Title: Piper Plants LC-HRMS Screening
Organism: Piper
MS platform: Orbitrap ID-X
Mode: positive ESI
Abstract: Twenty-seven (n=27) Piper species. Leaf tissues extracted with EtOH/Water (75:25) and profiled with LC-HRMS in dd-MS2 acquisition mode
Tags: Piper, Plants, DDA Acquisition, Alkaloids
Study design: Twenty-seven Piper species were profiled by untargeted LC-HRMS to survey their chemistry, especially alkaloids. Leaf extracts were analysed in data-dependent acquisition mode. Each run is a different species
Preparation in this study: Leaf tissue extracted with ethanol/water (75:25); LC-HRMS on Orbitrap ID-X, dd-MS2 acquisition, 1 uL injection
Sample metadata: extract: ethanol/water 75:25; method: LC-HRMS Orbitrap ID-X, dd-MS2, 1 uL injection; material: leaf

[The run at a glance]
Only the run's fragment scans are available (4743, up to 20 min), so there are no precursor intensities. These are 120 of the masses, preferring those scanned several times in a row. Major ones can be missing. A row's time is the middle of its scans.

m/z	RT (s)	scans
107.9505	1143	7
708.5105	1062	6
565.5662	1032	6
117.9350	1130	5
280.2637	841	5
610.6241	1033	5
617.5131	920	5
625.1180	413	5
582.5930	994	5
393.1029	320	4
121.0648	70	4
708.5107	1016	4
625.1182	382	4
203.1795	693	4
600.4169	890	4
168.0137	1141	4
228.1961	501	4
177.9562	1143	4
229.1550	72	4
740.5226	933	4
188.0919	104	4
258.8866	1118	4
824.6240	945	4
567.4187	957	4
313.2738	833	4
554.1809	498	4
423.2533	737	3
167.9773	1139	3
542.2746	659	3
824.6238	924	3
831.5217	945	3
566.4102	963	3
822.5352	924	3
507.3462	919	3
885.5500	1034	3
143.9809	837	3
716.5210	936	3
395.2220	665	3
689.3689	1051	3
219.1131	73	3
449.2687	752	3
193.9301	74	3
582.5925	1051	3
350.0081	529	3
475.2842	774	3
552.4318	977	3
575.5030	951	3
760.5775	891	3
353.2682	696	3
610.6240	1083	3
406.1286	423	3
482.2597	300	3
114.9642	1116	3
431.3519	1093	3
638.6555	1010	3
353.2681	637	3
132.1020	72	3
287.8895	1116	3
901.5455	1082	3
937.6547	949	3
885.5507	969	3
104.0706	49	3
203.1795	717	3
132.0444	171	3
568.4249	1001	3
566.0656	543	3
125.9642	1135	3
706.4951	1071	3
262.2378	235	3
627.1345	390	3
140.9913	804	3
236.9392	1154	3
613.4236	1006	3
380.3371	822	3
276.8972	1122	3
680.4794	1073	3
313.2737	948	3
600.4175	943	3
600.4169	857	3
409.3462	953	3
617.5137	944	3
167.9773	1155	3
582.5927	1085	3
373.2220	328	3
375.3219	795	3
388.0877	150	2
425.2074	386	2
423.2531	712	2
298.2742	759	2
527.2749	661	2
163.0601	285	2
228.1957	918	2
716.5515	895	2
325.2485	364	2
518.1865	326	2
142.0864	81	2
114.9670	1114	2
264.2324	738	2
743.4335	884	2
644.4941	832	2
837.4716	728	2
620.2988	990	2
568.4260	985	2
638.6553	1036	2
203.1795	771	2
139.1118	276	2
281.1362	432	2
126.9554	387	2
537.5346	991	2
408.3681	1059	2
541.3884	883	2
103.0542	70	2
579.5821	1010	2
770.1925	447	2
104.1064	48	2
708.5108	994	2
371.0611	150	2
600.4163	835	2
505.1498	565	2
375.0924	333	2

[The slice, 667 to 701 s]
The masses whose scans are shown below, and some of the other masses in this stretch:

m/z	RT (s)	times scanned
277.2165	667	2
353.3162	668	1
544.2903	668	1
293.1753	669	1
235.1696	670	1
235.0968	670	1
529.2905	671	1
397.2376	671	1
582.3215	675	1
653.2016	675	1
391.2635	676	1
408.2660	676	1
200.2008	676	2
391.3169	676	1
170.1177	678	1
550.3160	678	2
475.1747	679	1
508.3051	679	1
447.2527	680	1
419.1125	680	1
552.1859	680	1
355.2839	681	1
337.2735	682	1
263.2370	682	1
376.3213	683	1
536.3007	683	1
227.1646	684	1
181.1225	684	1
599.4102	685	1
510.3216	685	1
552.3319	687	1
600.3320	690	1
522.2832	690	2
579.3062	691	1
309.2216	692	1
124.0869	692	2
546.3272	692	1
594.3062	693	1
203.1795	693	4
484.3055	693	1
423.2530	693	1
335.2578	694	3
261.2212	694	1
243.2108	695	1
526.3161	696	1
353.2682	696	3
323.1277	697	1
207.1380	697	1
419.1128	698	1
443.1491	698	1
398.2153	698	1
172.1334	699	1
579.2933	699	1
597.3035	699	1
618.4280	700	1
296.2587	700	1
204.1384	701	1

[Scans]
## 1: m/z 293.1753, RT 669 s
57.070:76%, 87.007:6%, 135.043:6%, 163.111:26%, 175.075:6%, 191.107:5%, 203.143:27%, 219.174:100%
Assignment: Likely formula C17H24O4 ([M+H]+, ion C17H25O4+). (p = 0.99).
Structure candidates for C17H24O4 [M+H]+, most likely first:
  3-(3,5-ditert-butyl-4-hydroxyphenyl)-2-oxopropanoic acid, CC(C)(C)c1cc(CC(=O)C(=O)O)cc(C(C)(C)C)c1O 0.48
  other 0.52
Peak assignments:
  57.070 C4H9+
  87.007 C3H3O3+
  135.043 C8H7O2+
  163.111 C11H15O+
  175.075 C11H11O2+
  191.107 C12H15O2+
  203.143 C14H19O+ (loss of C3H6O3)
  219.174 C15H23O+ (loss of C2H2O3)

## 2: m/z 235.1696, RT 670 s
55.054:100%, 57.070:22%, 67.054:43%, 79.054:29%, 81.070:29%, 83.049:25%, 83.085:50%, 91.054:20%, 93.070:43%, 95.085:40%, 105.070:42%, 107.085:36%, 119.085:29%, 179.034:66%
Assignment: The ion is C15H23O2+. Possibly formed in the source. (p = 1.00).
Peak assignments:
  55.054 C4H7+
  57.070 C4H9+
  67.054 C5H7+
  79.054 C6H7+
  81.070 C6H9+
  83.049 C5H7O+
  83.085 C6H11+
  91.054 C7H7+
  93.070 C7H9+
  95.085 C7H11+
  105.070 C8H9+
  107.085 C8H11+
  119.085 C9H11+

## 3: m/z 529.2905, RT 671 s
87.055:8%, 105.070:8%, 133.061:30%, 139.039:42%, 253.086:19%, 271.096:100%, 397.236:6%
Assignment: Tentative formulas, best first: C29H41N2O7+ 0.68. Under C29H41N2O7+: fragments: 397.236 C25H33O4+, 271.096 C16H15O4+, 253.086 C16H13O3+, 139.039 C7H7O3+, 133.061 C4H9N2O3+, 105.070 C8H9+, 87.055 C3H7N2O+. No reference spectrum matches.

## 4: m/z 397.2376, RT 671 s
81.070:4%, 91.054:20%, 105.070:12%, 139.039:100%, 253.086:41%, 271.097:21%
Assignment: Tentative composition C25H33O4+. (p = 0.85).
Peak assignments:
  81.070 C6H9+
  91.054 C7H7+
  105.070 C8H9+
  139.039 C7H7O3+
  253.086 C16H13O3+

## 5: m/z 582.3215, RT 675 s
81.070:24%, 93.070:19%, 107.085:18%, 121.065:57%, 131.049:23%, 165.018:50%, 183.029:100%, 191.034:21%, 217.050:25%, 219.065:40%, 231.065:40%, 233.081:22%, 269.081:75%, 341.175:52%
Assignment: Tentative formulas, best first: C37H44NO5+ 0.62. Under C37H44NO5+: fragments: 341.175 C21H25O4+, 269.081 C16H13O4+, 233.081 C13H13O4+, 231.065 C13H11O4+, 219.065 C12H11O4+, 217.050 C12H9O4+, 191.034 C10H7O4+, 183.029 C8H7O5+, 165.018 C8H5O4+, 131.049 C9H7O+, 121.065 C8H9O+, 107.085 C8H11+, 93.070 C7H9+, 81.070 C6H9+. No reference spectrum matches.

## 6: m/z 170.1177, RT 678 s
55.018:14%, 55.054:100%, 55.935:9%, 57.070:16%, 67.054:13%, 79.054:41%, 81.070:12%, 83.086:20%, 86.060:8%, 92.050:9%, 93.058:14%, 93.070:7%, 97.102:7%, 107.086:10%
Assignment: Level 3: related to the [M+H-H2O]+ ion of Azelaic acid, O=C(O)CCCCCCCC(=O)O, with +HN -O (-0.9840 Da). Ion formula C9H16NO2+. Treat the relationship as a lead only.
Peak assignments:
  55.018 C3H3O+
  55.054 C4H7+
  67.054 C5H7+
  79.054 C6H7+ (loss of C3H9NO2)
  81.070 C6H9+ (loss of C3H7NO2)
  83.086 C6H11+ (loss of C3H5NO2)
  86.060 C4H8NO+ (loss of C5H8O)
  93.070 C7H9+ (loss of C2H7NO2)
  97.102 C7H13+ (loss of C2H3NO2)
  107.086 C8H11+ (loss of CH5NO2)

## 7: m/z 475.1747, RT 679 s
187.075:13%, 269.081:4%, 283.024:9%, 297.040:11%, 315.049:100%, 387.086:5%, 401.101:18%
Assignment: Tentative formulas, best first: C28H27O7+ 0.82. Under C28H27O7+: fragments: 401.101 C24H17O6+, 387.086 C23H15O6+, 315.049 C16H11O7+, 297.040 C16H9O6+, 269.081 C16H13O4+, 187.075 C12H11O2+. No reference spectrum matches.

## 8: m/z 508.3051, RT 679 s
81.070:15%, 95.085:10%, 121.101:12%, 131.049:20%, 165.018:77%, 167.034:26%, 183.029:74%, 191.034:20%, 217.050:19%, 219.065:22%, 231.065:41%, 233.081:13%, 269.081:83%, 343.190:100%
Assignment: Tentative formulas, best first: C31H42NO5+ 0.66. Under C31H42NO5+: fragment formulas: 343.190 C21H27O4+, 269.081 C16H13O4+, 233.081 C13H13O4+, 231.065 C13H11O4+, 219.065 C12H11O4+, 217.050 C12H9O4+, 191.034 C10H7O4+, 183.029 C8H7O5+, 167.034 C8H7O4+, 165.018 C8H5O4+, 131.049 C9H7O+, 121.101 C9H13+, 95.085 C7H11+, 81.070 C6H9+. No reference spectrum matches.

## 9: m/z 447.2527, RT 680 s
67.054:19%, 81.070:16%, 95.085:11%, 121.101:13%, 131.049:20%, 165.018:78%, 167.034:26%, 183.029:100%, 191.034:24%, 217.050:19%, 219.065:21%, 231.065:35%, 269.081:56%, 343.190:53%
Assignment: Low-mass fragments fit 121.101 C9H13+, 95.085 C7H11+, 81.070 C6H9+, 67.054 C5H7+. Tentative formulas, best first: C21H39N2O6S+ 0.16. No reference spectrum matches.

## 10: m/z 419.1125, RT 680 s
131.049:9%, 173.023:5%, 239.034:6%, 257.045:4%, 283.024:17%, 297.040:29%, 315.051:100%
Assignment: Likely formula C24H18O7 ([M+H]+, ion C24H19O7+). (p = 0.84).
Peak assignments:
  131.049 C9H7O+
  257.045 C14H9O5+
  315.051 C16H11O7+

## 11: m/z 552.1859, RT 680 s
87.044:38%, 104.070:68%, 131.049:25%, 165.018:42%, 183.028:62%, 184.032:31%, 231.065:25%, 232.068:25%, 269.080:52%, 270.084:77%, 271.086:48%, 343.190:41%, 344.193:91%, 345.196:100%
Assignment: Low-mass fragments fit 104.070 C4H10NO2+, 87.044 C4H7O2+. Formula: undetermined. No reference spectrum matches.

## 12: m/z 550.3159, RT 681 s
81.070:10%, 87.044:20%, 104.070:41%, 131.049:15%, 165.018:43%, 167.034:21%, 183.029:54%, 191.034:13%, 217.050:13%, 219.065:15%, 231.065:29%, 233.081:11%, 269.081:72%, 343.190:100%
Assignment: Tentative formulas, best first: C33H44NO6+ 0.73. Under C33H44NO6+: assigned product ions: 343.190 C21H27O4+, 269.081 C16H13O4+, 233.081 C13H13O4+, 231.065 C13H11O4+, 219.065 C12H11O4+, 217.050 C12H9O4+, 191.034 C10H7O4+, 183.029 C8H7O5+, 167.034 C8H7O4+, 165.018 C8H5O4+, 131.049 C9H7O+, 104.070 C4H10NO2+, 87.044 C4H7O2+, 81.070 C6H9+. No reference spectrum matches.

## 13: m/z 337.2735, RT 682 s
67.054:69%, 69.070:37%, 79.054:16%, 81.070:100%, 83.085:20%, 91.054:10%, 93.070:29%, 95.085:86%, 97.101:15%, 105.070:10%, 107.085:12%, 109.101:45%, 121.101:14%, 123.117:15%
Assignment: The ion is C21H37O3+. (p = 1.00).
Peak assignments:
  67.054 C5H7+
  69.070 C5H9+
  79.054 C6H7+
  81.070 C6H9+
  83.085 C6H11+
  91.054 C7H7+
  93.070 C7H9+
  95.085 C7H11+
  97.101 C7H13+
  105.070 C8H9+
  107.085 C8H11+
  109.101 C8H13+
  121.101 C9H13+
  123.117 C9H15+

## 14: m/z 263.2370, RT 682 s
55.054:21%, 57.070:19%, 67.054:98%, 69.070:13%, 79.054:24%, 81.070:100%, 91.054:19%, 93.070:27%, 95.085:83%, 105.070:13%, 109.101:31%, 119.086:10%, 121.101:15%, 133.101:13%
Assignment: The ion is C18H31O+. (p = 1.00). Likely class: Fatty Acyls.
Peak assignments:
  55.054 C4H7+
  57.070 C4H9+
  67.054 C5H7+
  69.070 C5H9+
  79.054 C6H7+
  81.070 C6H9+
  91.054 C7H7+
  93.070 C7H9+
  95.085 C7H11+
  105.070 C8H9+
  109.101 C8H13+
  119.086 C9H11+
  121.101 C9H13+
  133.101 C10H13+

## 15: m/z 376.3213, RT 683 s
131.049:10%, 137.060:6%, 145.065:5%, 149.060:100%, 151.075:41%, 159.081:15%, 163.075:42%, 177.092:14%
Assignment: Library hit: CCCCCCCCCCCCCCCCNC(C(=O)O)c1ccccc1; C24H41NO2; [M+H]+. The spectrum does not place double bonds or branches.
Peak assignments:
  131.049 C9H7O+
  137.060 C8H9O2+
  145.065 C10H9O+
  149.060 C9H9O2+
  151.075 C9H11O2+
  159.081 C11H11O+
  163.075 C10H11O2+
  177.092 C11H13O2+

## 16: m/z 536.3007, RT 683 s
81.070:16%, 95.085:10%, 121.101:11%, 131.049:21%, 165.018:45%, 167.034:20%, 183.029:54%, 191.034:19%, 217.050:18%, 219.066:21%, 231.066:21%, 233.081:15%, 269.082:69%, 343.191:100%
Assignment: Low-mass fragments fit 121.101 C9H13+, 95.085 C7H11+, 81.070 C6H9+. Tentative formulas, best first: C27H47NNaO6S+ 0.09. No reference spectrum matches.

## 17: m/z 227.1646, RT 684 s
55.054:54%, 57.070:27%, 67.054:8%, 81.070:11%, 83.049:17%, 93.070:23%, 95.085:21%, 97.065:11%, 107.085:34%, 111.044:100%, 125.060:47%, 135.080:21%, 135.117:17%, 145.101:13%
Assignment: Likely formula C13H22O3 ([M+H]+, ion C13H23O3+). (p = 0.97).
Peak assignments:
  55.054 C4H7+
  57.070 C4H9+
  67.054 C5H7+
  81.070 C6H9+
  83.049 C5H7O+
  93.070 C7H9+
  95.085 C7H11+
  97.065 C6H9O+
  107.085 C8H11+
  111.044 C6H7O2+
  125.060 C7H9O2+
  135.117 C10H15+ (loss of C3H8O3)
  145.101 C11H13+

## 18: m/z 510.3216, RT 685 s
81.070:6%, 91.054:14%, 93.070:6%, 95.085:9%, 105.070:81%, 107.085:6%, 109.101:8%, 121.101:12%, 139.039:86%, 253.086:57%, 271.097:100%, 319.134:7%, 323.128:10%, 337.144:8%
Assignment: Tentative formulas, best first: C31H44NO5+ 0.84. Under C31H44NO5+: assigned product ions: 337.144 C21H21O4+, 323.128 C20H19O4+, 271.097 C16H15O4+, 253.086 C16H13O3+, 139.039 C7H7O3+, 121.101 C9H13+, 109.101 C8H13+, 107.085 C8H11+, 105.070 C8H9+, 95.085 C7H11+, 93.070 C7H9+, 91.054 C7H7+, 81.070 C6H9+. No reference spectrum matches.

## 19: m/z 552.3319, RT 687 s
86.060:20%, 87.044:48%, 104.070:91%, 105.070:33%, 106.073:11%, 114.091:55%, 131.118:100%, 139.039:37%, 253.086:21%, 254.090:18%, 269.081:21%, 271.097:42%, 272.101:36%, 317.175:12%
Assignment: Low-mass fragments fit 139.039 C7H7O3+, 131.118 C6H15N2O+, 114.091 C6H12NO+, 105.070 C8H9+, 104.070 C4H10NO2+, 87.044 C4H7O2+, 86.060 C4H8NO+. Formula: undetermined. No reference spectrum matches.

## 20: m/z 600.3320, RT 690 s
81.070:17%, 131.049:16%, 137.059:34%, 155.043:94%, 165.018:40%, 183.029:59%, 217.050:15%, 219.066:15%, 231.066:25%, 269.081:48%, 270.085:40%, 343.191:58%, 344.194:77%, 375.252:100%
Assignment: Low-mass fragments fit 81.070 C6H9+. Formula: undetermined. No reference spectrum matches.

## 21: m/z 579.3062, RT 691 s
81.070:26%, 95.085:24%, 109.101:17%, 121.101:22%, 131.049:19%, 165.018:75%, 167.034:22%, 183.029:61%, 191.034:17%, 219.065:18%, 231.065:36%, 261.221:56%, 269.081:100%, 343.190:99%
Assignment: Low-mass fragments fit 121.101 C9H13+, 109.101 C8H13+, 95.085 C7H11+, 81.070 C6H9+. Tentative formulas, best first: C33H43N2O7+ 0.32. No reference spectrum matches.

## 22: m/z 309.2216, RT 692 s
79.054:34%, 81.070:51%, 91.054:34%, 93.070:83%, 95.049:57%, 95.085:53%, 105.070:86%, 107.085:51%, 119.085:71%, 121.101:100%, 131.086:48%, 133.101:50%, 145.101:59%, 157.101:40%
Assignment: The ion is C22H29O+. (p = 0.97).
Peak assignments:
  79.054 C6H7+
  81.070 C6H9+
  91.054 C7H7+
  93.070 C7H9+
  95.049 C6H7O+
  95.085 C7H11+
  105.070 C8H9+
  107.085 C8H11+
  119.085 C9H11+
  121.101 C9H13+
  131.086 C10H11+
  133.101 C10H13+
  145.101 C11H13+
  157.101 C12H13+

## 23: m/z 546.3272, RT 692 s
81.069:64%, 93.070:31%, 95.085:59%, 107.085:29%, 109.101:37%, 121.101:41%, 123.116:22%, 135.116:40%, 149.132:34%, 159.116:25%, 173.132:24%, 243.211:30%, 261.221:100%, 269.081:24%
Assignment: Likely formula C27H44O10 ([M+NH4]+, ion C27H48NO10+). (p = 0.95). Likely class: Fatty Acyls.
Peak assignments:
  81.069 C6H9+
  93.070 C7H9+
  95.085 C7H11+
  107.085 C8H11+
  109.101 C8H13+
  121.101 C9H13+
  123.116 C9H15+
  135.116 C10H15+
  149.132 C11H17+
  159.116 C12H15+
  173.132 C13H17+
  243.211 C18H27+
  261.221 C18H29O+
  269.081 C16H13O4+

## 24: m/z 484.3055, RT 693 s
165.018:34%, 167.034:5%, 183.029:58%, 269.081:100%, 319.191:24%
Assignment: Level 4: C29H41NO5 | [M+H]+.
Peak assignments:
  165.018 C8H5O4+
  167.034 C8H7O4+
  183.029 C8H7O5+
  269.081 C16H13O4+
  319.191 C19H27O4+

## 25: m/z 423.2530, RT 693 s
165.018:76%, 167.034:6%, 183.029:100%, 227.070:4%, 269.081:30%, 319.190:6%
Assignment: Likely formula C27H34O4 ([M+H]+, ion C27H35O4+). (p = 0.71).
Structure candidates for C27H34O4 [M+H]+, most likely first:
  CCC(C)C(CC=C(C)C)CCc1c(O)cc(O)c2c1OC(c1ccccc1)CC2=O (in silico) 0.11
  other 0.89
Peak assignments:
  165.018 C8H5O4+
  167.034 C8H7O4+
  227.070 C14H11O3+
  269.081 C16H13O4+
  319.190 C19H27O4+

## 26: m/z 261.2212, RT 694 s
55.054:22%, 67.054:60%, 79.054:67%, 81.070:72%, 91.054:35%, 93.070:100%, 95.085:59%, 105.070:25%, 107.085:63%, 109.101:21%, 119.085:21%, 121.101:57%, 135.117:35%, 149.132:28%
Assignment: The ion is C18H29O+. (p = 1.00).
Peak assignments:
  55.054 C4H7+
  67.054 C5H7+
  79.054 C6H7+
  81.070 C6H9+
  91.054 C7H7+
  93.070 C7H9+
  95.085 C7H11+
  105.070 C8H9+
  107.085 C8H11+
  109.101 C8H13+
  119.085 C9H11+
  121.101 C9H13+
  135.117 C10H15+
  149.132 C11H17+

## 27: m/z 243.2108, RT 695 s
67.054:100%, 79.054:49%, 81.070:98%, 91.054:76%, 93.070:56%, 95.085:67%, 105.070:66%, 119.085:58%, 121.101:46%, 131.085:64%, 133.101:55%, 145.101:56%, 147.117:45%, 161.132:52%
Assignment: The ion is C18H27+. (p = 1.00).
Peak assignments:
  67.054 C5H7+
  79.054 C6H7+
  81.070 C6H9+
  91.054 C7H7+
  93.070 C7H9+
  95.085 C7H11+
  105.070 C8H9+
  119.085 C9H11+
  121.101 C9H13+
  131.085 C10H11+
  133.101 C10H13+
  145.101 C11H13+ (loss of C7H14)
  147.117 C11H15+ (loss of C7H12)
  161.132 C12H17+ (loss of C6H10)

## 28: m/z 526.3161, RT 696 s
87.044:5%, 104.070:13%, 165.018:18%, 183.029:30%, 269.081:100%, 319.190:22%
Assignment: Tentative composition C31H44NO6+. (p = 0.71).
Peak assignments:
  87.044 C4H7O2+
  104.070 C4H10NO2+
  165.018 C8H5O4+
  183.029 C8H7O5+
  269.081 C16H13O4+
  319.190 C19H27O4+

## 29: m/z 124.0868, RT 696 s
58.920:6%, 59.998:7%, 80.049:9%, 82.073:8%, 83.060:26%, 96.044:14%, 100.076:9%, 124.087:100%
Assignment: The ion is C6H10N3+. (p = 0.97).
Peak assignments:
  80.049 C5H6N+ (loss of CH4N2)
  83.060 C4H7N2+ (loss of C2H3N)
  124.087 C6H10N3+ (precursor)

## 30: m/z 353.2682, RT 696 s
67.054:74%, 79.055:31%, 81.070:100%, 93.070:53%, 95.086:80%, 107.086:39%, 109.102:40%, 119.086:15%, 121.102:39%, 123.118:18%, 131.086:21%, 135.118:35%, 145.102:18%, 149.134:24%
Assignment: The ion is C21H37O4+. Another ion of the same compound would help confirm this. (p = 0.90).
Peak assignments:
  67.054 C5H7+
  79.055 C6H7+
  81.070 C6H9+
  93.070 C7H9+
  95.086 C7H11+
  107.086 C8H11+
  109.102 C8H13+
  119.086 C9H11+
  121.102 C9H13+
  123.118 C9H15+

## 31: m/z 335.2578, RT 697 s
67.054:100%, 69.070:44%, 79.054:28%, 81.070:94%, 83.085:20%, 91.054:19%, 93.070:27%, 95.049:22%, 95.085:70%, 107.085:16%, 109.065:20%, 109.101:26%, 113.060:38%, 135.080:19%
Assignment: The ion is C21H35O3+. (p = 1.00).
Peak assignments:
  67.054 C5H7+
  69.070 C5H9+
  79.054 C6H7+
  81.070 C6H9+
  83.085 C6H11+
  91.054 C7H7+
  93.070 C7H9+
  95.049 C6H7O+
  95.085 C7H11+
  107.085 C8H11+
  109.065 C7H9O+
  109.101 C8H13+
  113.060 C6H9O2+
  135.080 C9H11O+

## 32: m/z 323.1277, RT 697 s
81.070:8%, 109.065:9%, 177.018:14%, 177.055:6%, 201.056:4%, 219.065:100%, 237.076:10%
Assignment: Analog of 1-(5,7-dihydroxy-2,2,6-trimethylchromen-8-yl)-3-phenylprop-2-en-1-one (Cc1c(O)c2c(c(C(=O)C=Cc3ccccc3)c1O)OC(C)(C)C=C2); mass difference -14.0157, -CH2. Ion C20H19O4+, neutral C20H18O4. Reads as one CH2 fewer (demethylated form or lower homolog). The formula is firmer than the structure.
Peak assignments:
  81.070 C6H9+
  109.065 C7H9O+
  177.018 C9H5O4+
  177.055 C10H9O3+
  219.065 C12H11O4+

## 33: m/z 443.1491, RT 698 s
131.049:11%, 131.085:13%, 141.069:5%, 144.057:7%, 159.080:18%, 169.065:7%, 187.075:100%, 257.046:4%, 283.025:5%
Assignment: Likely formula C27H22O6 ([M+H]+, ion C27H23O6+). A better scan would help confirm this. (p = 0.75).
Peak assignments:
  131.049 C9H7O+
  131.085 C10H11+
  141.069 C11H9+
  159.080 C11H11O+
  169.065 C12H9O+
  187.075 C12H11O2+

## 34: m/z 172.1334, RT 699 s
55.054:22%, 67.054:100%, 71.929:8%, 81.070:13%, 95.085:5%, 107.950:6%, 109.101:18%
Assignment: The ion is C9H18NO2+. (p = 0.99).
Peak assignments:
  55.054 C4H7+
  67.054 C5H7+
  81.070 C6H9+ (loss of C3H9NO2)
  95.085 C7H11+ (loss of C2H7NO2)
  109.101 C8H13+ (loss of CH5NO2)

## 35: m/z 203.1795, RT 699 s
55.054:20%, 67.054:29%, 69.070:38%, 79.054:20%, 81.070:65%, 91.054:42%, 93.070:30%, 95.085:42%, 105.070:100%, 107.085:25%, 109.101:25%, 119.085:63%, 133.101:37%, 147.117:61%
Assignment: The ion is C15H23+. (p = 1.00).
Peak assignments:
  55.054 C4H7+
  67.054 C5H7+
  69.070 C5H9+
  79.054 C6H7+
  81.070 C6H9+
  91.054 C7H7+
  93.070 C7H9+
  95.085 C7H11+
  105.070 C8H9+ (loss of C7H14)
  107.085 C8H11+ (loss of C7H12)
  109.101 C8H13+ (loss of C7H10)
  119.085 C9H11+ (loss of C6H12)
  133.101 C10H13+ (loss of C5H10)
  147.117 C11H15+ (loss of C4H8)

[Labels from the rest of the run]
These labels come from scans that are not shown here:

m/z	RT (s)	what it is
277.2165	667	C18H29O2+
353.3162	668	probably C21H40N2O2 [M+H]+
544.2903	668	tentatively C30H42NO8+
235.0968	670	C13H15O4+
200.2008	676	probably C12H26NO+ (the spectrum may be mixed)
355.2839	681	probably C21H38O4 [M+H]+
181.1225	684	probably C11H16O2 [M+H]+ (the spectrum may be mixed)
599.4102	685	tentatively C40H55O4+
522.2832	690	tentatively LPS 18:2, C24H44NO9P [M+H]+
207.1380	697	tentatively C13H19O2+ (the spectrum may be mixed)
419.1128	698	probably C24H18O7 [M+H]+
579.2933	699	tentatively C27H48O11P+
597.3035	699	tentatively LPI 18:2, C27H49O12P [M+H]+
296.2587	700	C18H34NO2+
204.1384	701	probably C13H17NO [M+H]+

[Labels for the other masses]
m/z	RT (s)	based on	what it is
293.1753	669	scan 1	probably C17H24O4 [M+H]+
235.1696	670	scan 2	C15H23O2+
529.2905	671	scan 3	not assigned
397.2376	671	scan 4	tentatively C25H33O4+
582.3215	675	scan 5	not assigned
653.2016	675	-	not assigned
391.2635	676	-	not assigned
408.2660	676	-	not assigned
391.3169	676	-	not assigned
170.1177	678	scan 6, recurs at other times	C9H16NO2+ (perhaps background, or a peak's tail)
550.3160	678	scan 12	not assigned
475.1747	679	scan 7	not assigned
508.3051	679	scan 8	not assigned
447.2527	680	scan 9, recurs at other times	not assigned (perhaps background, or a peak's tail)
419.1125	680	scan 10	probably C24H18O7 [M+H]+
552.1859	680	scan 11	not assigned
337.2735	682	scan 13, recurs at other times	C21H37O3+ (perhaps background, or a peak's tail)
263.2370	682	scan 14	C18H31O+
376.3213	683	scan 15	putatively CCCCCCCCCCCCCCCCNC(C(=O)O)c1ccccc1 or an isomer, C24H41NO2 [M+H]+
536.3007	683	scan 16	not assigned
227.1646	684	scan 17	probably C13H22O3 [M+H]+
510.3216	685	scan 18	not assigned
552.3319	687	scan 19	not assigned
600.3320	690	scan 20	not assigned
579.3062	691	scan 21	not assigned
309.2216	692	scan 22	C22H29O+
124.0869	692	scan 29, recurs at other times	C6H10N3+ (perhaps background, or a peak's tail)
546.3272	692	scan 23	probably C27H44O10 [M+NH4]+
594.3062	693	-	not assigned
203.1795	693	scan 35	C15H23+
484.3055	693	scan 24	probably C29H41NO5 [M+H]+
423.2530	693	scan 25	probably C27H34O4 [M+H]+
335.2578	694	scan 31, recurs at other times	C21H35O3+ (perhaps background, or a peak's tail)
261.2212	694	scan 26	C18H29O+
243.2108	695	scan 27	C18H27+
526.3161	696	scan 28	tentatively C31H44NO6+
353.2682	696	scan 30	probably C21H37O4+
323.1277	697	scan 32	C20H19O4+
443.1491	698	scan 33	probably C27H22O6 [M+H]+
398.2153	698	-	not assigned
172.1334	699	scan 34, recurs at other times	C9H18NO2+ (perhaps background, or a peak's tail)
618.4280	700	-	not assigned